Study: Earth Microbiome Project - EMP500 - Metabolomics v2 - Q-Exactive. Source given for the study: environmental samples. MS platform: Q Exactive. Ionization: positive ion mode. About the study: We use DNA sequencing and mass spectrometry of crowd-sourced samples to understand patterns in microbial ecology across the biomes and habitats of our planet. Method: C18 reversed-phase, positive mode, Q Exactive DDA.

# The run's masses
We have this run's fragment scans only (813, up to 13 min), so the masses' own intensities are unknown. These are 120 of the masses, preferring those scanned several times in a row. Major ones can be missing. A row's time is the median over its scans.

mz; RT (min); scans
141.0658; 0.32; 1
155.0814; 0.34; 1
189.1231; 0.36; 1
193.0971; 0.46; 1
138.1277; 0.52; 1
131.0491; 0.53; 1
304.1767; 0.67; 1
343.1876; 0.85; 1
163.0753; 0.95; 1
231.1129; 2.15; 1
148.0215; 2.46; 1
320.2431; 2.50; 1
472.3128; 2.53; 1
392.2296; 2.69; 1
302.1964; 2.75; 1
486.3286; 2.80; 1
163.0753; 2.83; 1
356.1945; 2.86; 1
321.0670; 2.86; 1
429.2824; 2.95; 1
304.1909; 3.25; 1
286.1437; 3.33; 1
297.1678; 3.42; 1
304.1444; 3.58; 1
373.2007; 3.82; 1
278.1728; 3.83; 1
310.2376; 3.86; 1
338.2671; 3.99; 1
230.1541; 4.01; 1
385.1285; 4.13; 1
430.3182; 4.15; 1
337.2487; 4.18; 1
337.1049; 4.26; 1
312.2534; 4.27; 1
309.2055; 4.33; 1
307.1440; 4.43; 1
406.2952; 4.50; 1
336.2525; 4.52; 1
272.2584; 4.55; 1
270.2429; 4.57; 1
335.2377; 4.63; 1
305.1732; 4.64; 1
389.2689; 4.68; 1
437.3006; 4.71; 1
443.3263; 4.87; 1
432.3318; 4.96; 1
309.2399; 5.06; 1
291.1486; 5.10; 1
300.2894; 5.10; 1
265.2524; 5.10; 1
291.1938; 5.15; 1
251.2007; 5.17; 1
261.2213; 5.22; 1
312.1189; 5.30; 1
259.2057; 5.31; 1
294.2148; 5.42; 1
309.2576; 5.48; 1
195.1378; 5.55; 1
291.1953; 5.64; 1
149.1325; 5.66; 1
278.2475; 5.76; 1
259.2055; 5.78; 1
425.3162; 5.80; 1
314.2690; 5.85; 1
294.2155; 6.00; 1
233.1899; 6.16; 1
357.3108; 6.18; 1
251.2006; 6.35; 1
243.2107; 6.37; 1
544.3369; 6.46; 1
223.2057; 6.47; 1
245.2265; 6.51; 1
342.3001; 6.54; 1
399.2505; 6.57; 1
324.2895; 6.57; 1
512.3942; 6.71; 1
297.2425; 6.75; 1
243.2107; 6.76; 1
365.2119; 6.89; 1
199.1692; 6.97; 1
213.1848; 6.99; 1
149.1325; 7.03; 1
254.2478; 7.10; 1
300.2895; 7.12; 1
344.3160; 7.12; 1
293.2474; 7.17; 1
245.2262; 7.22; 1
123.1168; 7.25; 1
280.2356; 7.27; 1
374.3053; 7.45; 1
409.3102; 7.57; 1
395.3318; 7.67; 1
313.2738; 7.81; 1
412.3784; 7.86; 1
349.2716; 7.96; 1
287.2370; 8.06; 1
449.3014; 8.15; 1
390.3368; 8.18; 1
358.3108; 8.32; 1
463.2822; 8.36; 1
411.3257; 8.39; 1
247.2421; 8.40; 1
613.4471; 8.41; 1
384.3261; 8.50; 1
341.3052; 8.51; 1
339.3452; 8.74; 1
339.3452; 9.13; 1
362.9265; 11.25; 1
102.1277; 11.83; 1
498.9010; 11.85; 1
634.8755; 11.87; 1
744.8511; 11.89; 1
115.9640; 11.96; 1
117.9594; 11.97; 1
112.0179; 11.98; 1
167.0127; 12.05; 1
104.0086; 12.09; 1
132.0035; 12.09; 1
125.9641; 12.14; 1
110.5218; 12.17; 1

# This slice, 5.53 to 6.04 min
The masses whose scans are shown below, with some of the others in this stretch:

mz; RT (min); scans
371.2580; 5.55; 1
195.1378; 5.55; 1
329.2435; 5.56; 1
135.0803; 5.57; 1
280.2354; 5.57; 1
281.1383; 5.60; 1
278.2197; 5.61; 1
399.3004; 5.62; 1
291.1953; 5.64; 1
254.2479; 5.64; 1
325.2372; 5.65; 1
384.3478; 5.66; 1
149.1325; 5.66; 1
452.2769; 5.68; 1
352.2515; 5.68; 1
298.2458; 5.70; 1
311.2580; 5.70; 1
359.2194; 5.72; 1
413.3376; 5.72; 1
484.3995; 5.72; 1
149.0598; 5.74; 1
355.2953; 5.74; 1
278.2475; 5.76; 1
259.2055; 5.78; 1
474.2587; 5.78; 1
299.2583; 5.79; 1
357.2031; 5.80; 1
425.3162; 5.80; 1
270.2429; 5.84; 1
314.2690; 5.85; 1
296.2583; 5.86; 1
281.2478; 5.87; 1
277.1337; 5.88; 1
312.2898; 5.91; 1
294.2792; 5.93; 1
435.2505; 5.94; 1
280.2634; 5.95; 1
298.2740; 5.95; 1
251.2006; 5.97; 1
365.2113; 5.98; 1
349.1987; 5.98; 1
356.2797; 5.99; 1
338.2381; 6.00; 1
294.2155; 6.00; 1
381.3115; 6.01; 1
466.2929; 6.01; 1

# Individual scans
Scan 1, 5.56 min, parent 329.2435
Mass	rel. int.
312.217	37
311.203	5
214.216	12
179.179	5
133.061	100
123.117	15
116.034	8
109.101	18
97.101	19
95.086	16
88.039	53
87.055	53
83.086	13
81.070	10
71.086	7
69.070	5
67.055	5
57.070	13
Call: Ion C17H33N2O4+, likely [M+H]+ of C17H32N2O4; structure open. Likely class: Carboxylic acids and derivatives.
Annotated peaks:
312.217 = C17H30NO4+ (NH3 lost)
214.216 = C13H28NO+
179.179 = C13H23+
133.061 = C4H9N2O3+
123.117 = C9H15+
116.034 = C4H6NO3+
109.101 = C8H13+
97.101 = C7H13+
95.086 = C7H11+
88.039 = C3H6NO2+
87.055 = C3H7N2O+
83.086 = C6H11+
81.070 = C6H9+
71.086 = C5H11+
69.070 = C5H9+
67.055 = C5H7+
57.070 = C4H9+

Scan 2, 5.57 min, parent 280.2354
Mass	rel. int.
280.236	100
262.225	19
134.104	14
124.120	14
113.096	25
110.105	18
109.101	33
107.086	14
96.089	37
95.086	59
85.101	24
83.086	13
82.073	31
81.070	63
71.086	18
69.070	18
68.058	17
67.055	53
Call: The ion is C18H31O2+. Likely class: Fatty Acyls. The selected precursor is its M+1 isotope peak.

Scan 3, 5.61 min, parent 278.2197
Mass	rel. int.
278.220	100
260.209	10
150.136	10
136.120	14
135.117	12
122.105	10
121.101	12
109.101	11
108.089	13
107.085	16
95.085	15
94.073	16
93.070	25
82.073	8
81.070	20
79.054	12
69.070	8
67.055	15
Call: The ion is C18H29O2+. Likely class: Fatty Acyls. The selected precursor is its M+1 isotope peak.

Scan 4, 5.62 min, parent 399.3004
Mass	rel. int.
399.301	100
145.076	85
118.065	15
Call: Best ion formula, uncertain: C25H39N2O2+.
Annotated peaks:
399.301 = C25H39N2O2+ precursor
145.076 = C9H9N2+
118.065 = C8H8N+

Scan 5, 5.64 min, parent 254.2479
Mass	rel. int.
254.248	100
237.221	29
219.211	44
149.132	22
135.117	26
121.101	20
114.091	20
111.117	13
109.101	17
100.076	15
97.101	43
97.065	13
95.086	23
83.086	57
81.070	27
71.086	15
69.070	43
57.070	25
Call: Ion C16H32NO+, likely [M+H]+ of C16H31NO; structure open. Likely class: Fatty Acyls.
Annotated peaks:
254.248 = C16H32NO+ precursor
237.221 = C16H29O+ (NH3 lost)
219.211 = C16H27+ (H2O + NH3 lost)
135.117 = C10H15+
114.091 = C6H12NO+
111.117 = C8H15+
109.101 = C8H13+
100.076 = C5H10NO+
97.101 = C7H13+
97.065 = C6H9O+
95.086 = C7H11+
83.086 = C6H11+
81.070 = C6H9+
71.086 = C5H11+
69.070 = C5H9+
57.070 = C4H9+

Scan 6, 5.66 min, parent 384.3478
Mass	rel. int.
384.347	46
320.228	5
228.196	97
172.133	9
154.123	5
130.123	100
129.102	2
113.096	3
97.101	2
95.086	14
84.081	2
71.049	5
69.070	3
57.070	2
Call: Best ion formula, uncertain: C23H46NO3+.
Annotated peaks:
384.347 = C23H46NO3+ precursor
228.196 = C13H26NO2+
172.133 = C9H18NO2+
154.123 = C9H16NO+
130.123 = C7H16NO+
95.086 = C7H11+
71.049 = C4H7O+

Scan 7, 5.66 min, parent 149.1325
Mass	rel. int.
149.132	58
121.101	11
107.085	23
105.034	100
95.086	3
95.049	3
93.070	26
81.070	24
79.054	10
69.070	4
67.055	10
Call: The ion is C11H17+.

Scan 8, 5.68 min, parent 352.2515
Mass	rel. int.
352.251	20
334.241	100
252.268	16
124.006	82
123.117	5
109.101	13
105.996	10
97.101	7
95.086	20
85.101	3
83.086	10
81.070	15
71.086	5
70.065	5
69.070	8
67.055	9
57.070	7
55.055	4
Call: Ion C17H38NO4S+, likely [M+H]+ of C17H37NO4S; structure open. Likely class: Organic sulfonic acids and derivatives.
Annotated peaks:
352.251 = C17H38NO4S+ precursor
334.241 = C17H36NO3S+ (H2O lost)
252.268 = C17H34N+
124.006 = C2H6NO3S+
123.117 = C9H15+
109.101 = C8H13+
105.996 = C2H4NO2S+
97.101 = C7H13+
95.086 = C7H11+
83.086 = C6H11+
81.070 = C6H9+
71.086 = C5H11+
70.065 = C4H8N+
69.070 = C5H9+
67.055 = C5H7+
57.070 = C4H9+
55.055 = C4H7+

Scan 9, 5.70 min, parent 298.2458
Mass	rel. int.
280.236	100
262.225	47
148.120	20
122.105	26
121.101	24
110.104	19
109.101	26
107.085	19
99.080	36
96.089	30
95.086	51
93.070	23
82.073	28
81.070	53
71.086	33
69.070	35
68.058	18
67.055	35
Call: The ion is C18H33O3+. The selected precursor is its M+1 isotope peak.

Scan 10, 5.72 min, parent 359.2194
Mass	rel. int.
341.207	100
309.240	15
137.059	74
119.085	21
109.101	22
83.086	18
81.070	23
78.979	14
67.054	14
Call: Small ions: 119.085 C9H11+, 109.101 C8H13+, 83.086 C6H11+, 81.070 C6H9+, 67.054 C5H7+. No confident formula. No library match.

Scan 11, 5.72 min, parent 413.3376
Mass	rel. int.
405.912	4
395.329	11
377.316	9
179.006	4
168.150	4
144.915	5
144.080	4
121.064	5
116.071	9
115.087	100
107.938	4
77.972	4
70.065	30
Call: Ion C23H45N2O4+, likely [M+H]+ of C23H44N2O4; structure open. Likely class: Carboxylic acids and derivatives.
Annotated peaks:
377.316 = C23H41N2O2+ (2 H2O lost)
121.064 = C8H9O+
116.071 = C5H10NO2+
115.087 = C5H11N2O+
70.065 = C4H8N+

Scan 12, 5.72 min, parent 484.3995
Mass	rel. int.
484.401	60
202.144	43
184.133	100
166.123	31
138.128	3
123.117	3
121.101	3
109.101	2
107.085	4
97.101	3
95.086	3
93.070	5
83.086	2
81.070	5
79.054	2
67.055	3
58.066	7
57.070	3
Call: Best ion formula, uncertain: C28H54NO5+.
Annotated peaks:
484.401 = C28H54NO5+ precursor
202.144 = C10H20NO3+
184.133 = C10H18NO2+
166.123 = C10H16NO+
93.070 = C7H9+
81.070 = C6H9+
58.066 = C3H8N+

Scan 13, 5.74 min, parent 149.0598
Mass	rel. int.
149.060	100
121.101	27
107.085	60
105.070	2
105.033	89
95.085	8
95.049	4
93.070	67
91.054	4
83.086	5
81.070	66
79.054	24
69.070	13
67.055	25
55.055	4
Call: The ion is C9H9O2+.
Annotated peaks:
149.060 = C9H9O2+ precursor
105.033 = C7H5O+ (C2H4O lost)
95.049 = C6H7O+ (C3H2O lost)
93.070 = C7H9+ (C2O2 lost)
91.054 = C7H7+ (C2H2O2 lost)
79.054 = C6H7+ (C3H2O2 lost)
67.055 = C5H7+ (C4H2O2 lost)

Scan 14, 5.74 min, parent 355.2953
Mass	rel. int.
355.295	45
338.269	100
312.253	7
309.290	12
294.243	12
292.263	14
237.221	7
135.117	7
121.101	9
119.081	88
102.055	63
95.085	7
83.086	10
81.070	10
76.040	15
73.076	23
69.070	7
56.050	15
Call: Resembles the [M+H-H2O]+ spectrum of 3-hydroxyhexadecanoyl threonine (CCCCCCCCCCCCCC(O)CC(=O)NC(C(=O)O)C(C)O, m/z 356.2795); the precursor differs by +HN -O. Ion formula C20H39N2O3+. Suggests O replaced by NH (such as acid to amide). The scaffold is a hypothesis.
Annotated peaks:
355.295 = C20H39N2O3+ precursor
338.269 = C20H36NO3+ (NH3 lost)
309.290 = C19H37N2O+ (CH2O2 lost)
292.263 = C19H34NO+ (CH5NO2 lost)
237.221 = C16H29O+
135.117 = C10H15+
119.081 = C4H11N2O2+
102.055 = C4H8NO2+
95.085 = C7H11+
83.086 = C6H11+
81.070 = C6H9+
73.076 = C3H9N2+
69.070 = C5H9+
56.050 = C3H6N+

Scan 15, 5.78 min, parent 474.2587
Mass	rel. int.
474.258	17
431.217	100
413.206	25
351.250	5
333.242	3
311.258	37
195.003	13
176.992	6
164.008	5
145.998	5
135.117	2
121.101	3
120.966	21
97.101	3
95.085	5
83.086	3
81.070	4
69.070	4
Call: Tentatively the lipid LPE 16:1 (C21H42NO7P, [M+Na]+).
Annotated peaks:
474.258 = C21H42NNaO7P+ precursor
431.217 = C19H37NaO7P+ (C2H5N lost)
413.206 = C19H35NaO6P+ (C2H7NO lost)
351.250 = C19H36NaO4+
311.258 = C19H35O3+
195.003 = C3H9NaO6P+
176.992 = C3H7NaO5P+
164.008 = C2H8NNaO4P+
145.998 = C2H6NNaO3P+
95.085 = C7H11+

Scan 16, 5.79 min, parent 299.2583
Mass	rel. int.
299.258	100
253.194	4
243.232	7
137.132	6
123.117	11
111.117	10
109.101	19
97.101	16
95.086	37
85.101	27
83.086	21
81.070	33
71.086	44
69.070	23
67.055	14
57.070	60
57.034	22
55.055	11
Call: Tentatively the lipid MG 15:0 (C18H36O4, [M+H-H2O]+).
Annotated peaks:
299.258 = C18H35O3+ precursor
243.232 = C15H31O2+ (C3H4O lost)
137.132 = C10H17+
123.117 = C9H15+
111.117 = C8H15+
109.101 = C8H13+
97.101 = C7H13+
95.086 = C7H11+
85.101 = C6H13+
83.086 = C6H11+
81.070 = C6H9+
71.086 = C5H11+
69.070 = C5H9+
67.055 = C5H7+
57.070 = C4H9+
57.034 = C3H5O+
55.055 = C4H7+

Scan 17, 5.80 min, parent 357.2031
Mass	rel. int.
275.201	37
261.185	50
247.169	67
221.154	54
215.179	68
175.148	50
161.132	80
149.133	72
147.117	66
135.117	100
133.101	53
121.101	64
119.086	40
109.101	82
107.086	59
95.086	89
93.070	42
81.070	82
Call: Ion C20H30NaO4+, likely [M+Na]+ of C20H30O4; structure open.
Annotated peaks:
275.201 = C18H27O2+ (C2H3NaO2 lost)
261.185 = C17H25O2+ (C3H5NaO2 lost)
247.169 = C16H23O2+
221.154 = C14H21O2+
215.179 = C16H23+
175.148 = C13H19+
161.132 = C12H17+
149.133 = C11H17+
147.117 = C11H15+
135.117 = C10H15+
133.101 = C10H13+
119.086 = C9H11+
109.101 = C8H13+
107.086 = C8H11+
95.086 = C7H11+
93.070 = C7H9+
81.070 = C6H9+

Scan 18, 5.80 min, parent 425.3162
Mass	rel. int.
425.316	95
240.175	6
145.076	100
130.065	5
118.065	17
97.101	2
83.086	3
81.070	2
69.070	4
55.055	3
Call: The ion is C27H41N2O2+.
Annotated peaks:
425.316 = C27H41N2O2+ precursor
240.175 = C17H22N+
145.076 = C9H9N2+
130.065 = C9H8N+
118.065 = C8H8N+
69.070 = C5H9+

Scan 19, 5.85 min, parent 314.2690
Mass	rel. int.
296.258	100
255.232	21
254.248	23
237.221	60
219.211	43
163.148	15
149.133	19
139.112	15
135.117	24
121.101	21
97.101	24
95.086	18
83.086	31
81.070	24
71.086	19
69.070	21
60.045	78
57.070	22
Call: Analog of 3-hydroxyhexadecanoyl glycine (CCCCCCCCCCCCCC(O)CC(=O)NCC(=O)O); mass difference -15.9949, -O. Formula C18H35NO3, [M+H]+. Most simply one oxygen fewer (a deoxy form), position undetermined. The formula is firmer than the structure.
Annotated peaks:
296.258 = C18H34NO2+ (H2O lost)
237.221 = C16H29O+ (C2H7NO2 lost)
219.211 = C16H27+
163.148 = C12H19+
149.133 = C11H17+
135.117 = C10H15+
97.101 = C7H13+
95.086 = C7H11+
83.086 = C6H11+
81.070 = C6H9+
71.086 = C5H11+
69.070 = C5H9+
60.045 = C2H6NO+
57.070 = C4H9+

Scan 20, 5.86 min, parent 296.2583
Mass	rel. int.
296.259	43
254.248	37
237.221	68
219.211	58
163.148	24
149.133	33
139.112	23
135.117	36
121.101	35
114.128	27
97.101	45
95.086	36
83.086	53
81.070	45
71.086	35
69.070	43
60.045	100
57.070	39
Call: Appears at about the same time as scan 19, and together they fit one molecule, C18H35NO3, as [M+H]+ there and [M+H-H2O]+ here. The ion is then C18H34NO2+.
Annotated peaks:
296.259 = C18H34NO2+ precursor
237.221 = C16H29O+ (C2H5NO lost)
219.211 = C16H27+ (C2H7NO2 lost)
163.148 = C12H19+
149.133 = C11H17+
139.112 = C9H15O+
135.117 = C10H15+
97.101 = C7H13+
95.086 = C7H11+
83.086 = C6H11+
81.070 = C6H9+
71.086 = C5H11+
69.070 = C5H9+
60.045 = C2H6NO+
57.070 = C4H9+

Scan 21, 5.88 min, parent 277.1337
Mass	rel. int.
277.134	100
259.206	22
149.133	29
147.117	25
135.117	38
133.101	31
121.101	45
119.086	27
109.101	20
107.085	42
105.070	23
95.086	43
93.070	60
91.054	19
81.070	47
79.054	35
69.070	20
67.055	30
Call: Formula candidates: C18H17N2O+ 0.72. Top candidate: [M+H]+ of C18H16N2O. Assuming C18H17N2O+: fragment formulas: 133.101 C10H13+, 119.086 C9H11+, 107.085 C8H11+, 105.070 C8H9+, 95.086 C7H11+, 93.070 C7H9+, 91.054 C7H7+, 81.070 C6H9+, 79.054 C6H7+, 69.070 C5H9+, 67.055 C5H7+. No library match.

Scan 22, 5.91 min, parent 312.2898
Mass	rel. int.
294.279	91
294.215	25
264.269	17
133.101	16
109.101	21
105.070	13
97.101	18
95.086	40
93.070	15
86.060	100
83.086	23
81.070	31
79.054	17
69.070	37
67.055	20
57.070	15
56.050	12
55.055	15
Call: Tentatively the lipid SPB 19:2;O2 (C19H37NO2, [M+H]+).
Annotated peaks:
294.279 = C19H36NO+ (H2O lost)
264.269 = C18H34N+ (CH4O2 lost)
133.101 = C10H13+
109.101 = C8H13+
105.070 = C8H9+
97.101 = C7H13+
95.086 = C7H11+
93.070 = C7H9+
86.060 = C4H8NO+
83.086 = C6H11+
81.070 = C6H9+
79.054 = C6H7+
69.070 = C5H9+
67.055 = C5H7+
57.070 = C4H9+
56.050 = C3H6N+
55.055 = C4H7+

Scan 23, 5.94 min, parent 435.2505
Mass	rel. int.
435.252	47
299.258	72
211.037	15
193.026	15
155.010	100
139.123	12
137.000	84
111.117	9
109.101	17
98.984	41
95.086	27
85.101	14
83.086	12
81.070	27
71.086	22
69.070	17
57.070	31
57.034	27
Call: Tentatively the lipid LPG 15:0 (C21H43O9P, [M+H-2H2O]+).
Annotated peaks:
435.252 = C21H40O7P+ precursor
299.258 = C18H35O3+
211.037 = C6H12O6P+
193.026 = C6H10O5P+
155.010 = C3H8O5P+
137.000 = C3H6O4P+
111.117 = C8H15+
109.101 = C8H13+
98.984 = H4O4P+
95.086 = C7H11+
85.101 = C6H13+
83.086 = C6H11+
81.070 = C6H9+
71.086 = C5H11+
69.070 = C5H9+
57.070 = C4H9+
57.034 = C3H5O+

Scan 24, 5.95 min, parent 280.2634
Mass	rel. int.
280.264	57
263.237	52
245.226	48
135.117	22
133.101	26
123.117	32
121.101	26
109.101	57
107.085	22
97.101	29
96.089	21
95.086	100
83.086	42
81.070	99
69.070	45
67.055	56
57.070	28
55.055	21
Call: Tentatively the lipid FA 18:2 amide (C18H33NO, [M+H]+).
Annotated peaks:
280.264 = C18H34NO+ precursor
263.237 = C18H31O+ (NH3 lost)
245.226 = C18H29+ (H2O + NH3 lost)
135.117 = C10H15+
133.101 = C10H13+
123.117 = C9H15+
109.101 = C8H13+
107.085 = C8H11+
97.101 = C7H13+
95.086 = C7H11+
83.086 = C6H11+
81.070 = C6H9+
69.070 = C5H9+
67.055 = C5H7+
57.070 = C4H9+
55.055 = C4H7+

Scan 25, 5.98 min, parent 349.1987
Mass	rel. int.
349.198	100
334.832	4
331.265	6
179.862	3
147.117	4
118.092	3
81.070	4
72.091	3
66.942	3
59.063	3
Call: Best ion formula, uncertain: C18H30NaO5+. This ion alone may not settle the call.

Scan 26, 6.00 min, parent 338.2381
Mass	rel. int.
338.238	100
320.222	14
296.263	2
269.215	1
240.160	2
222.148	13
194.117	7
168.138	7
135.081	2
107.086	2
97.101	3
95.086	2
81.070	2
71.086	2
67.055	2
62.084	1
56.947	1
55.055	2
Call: Best ion formula, uncertain: C18H34NaO4+. The selected precursor is its M+1 isotope peak.

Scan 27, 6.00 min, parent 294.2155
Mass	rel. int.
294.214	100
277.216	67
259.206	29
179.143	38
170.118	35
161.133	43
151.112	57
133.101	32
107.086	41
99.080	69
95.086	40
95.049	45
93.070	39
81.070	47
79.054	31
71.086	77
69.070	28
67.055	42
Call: Small ions: 170.118 C9H16NO2+, 99.080 C6H11O+, 95.086 C7H11+, 93.070 C7H9+, 81.070 C6H9+, 79.054 C6H7+, 71.086 C5H11+, 69.070 C5H9+, 67.055 C5H7+. No confident formula. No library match.

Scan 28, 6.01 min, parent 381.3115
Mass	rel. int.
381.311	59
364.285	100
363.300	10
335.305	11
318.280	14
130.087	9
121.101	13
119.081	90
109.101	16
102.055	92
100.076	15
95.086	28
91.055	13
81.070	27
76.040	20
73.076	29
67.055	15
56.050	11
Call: Ion C22H41N2O3+, likely [M+H]+ of C22H40N2O3; structure open. Likely class: Carboxylic acids and derivatives.
Annotated peaks:
381.311 = C22H41N2O3+ precursor
364.285 = C22H38NO3+ (NH3 lost)
363.300 = C22H39N2O2+ (H2O lost)
318.280 = C21H36NO+ (CH5NO2 lost)
130.087 = C6H12NO2+
119.081 = C4H11N2O2+
109.101 = C8H13+
102.055 = C4H8NO2+
100.076 = C5H10NO+
95.086 = C7H11+
91.055 = C7H7+
81.070 = C6H9+
76.040 = C2H6NO2+
73.076 = C3H9N2+
67.055 = C5H7+
56.050 = C3H6N+
Candidates for C22H40N2O3 [M+H]+, with the chance of each:
0.17 CCCCCC=CCC=CCCCCCCCC(=O)NC(CCN)C(=O)O (in silico)
0.83 something else

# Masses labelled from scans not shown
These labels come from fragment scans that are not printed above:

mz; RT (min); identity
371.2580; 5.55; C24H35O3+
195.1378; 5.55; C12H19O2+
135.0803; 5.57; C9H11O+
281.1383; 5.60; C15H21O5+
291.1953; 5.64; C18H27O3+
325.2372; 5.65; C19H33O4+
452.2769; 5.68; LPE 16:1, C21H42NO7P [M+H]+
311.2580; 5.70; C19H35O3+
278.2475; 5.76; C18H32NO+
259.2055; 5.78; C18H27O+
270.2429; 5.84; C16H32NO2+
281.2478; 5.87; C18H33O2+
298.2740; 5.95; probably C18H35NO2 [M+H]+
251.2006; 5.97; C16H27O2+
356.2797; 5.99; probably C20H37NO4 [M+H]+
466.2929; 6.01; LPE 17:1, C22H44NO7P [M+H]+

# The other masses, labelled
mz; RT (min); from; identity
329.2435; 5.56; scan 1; probably C17H32N2O4 [M+H]+
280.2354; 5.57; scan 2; perhaps an isotope peak of C18H31O2+
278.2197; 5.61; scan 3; perhaps an isotope peak of C18H29O2+
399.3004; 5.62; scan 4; tentatively C25H39N2O2+
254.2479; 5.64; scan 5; probably C16H31NO [M+H]+
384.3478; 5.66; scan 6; tentatively C23H46NO3+
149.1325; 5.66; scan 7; probably C11H17+
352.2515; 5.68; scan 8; probably C17H37NO4S [M+H]+
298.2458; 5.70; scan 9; perhaps an isotope peak of C18H33O3+
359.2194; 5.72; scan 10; no label
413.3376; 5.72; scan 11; probably C23H44N2O4 [M+H]+
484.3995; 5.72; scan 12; tentatively C28H54NO5+
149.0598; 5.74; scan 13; C9H9O2+
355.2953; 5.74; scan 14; C20H39N2O3+
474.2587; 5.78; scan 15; tentatively LPE 16:1, C21H42NO7P [M+Na]+
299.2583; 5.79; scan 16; tentatively MG 15:0, C18H36O4 [M+H-H2O]+
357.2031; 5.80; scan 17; probably C20H30O4 [M+Na]+
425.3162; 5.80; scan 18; C27H41N2O2+
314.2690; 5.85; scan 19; probably C18H35NO3 [M+H]+
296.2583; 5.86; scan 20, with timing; probably [M+H-H2O]+ of the molecule that gives 314.2690 (C18H35NO3)
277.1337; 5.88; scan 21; no label
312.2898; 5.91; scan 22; tentatively SPB 19:2;O2, C19H37NO2 [M+H]+
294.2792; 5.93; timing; probably [M+H-H2O]+ of the molecule that gives 312.2898 (tentatively SPB 19:2;O2)
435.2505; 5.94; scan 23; tentatively LPG 15:0, C21H43O9P [M+H-2H2O]+
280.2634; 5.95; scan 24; tentatively FA 18:2 amide, C18H33NO [M+H]+
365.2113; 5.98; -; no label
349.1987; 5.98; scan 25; tentatively C18H30NaO5+
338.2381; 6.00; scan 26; perhaps an isotope peak of C18H34NaO4+
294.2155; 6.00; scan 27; no label
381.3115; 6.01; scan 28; probably C22H40N2O3 [M+H]+

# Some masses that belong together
- At 5.85 min, 2 masses probably come from one molecule, C18H35NO3: 314.2690 [M+H]+ and 296.2583 [M+H-H2O]+.
- At 5.91 min, 2 masses probably come from one molecule, tentatively SPB 19:2;O2 (C19H37NO2): 312.2898 [M+H]+ and 294.2792 [M+H-H2O]+.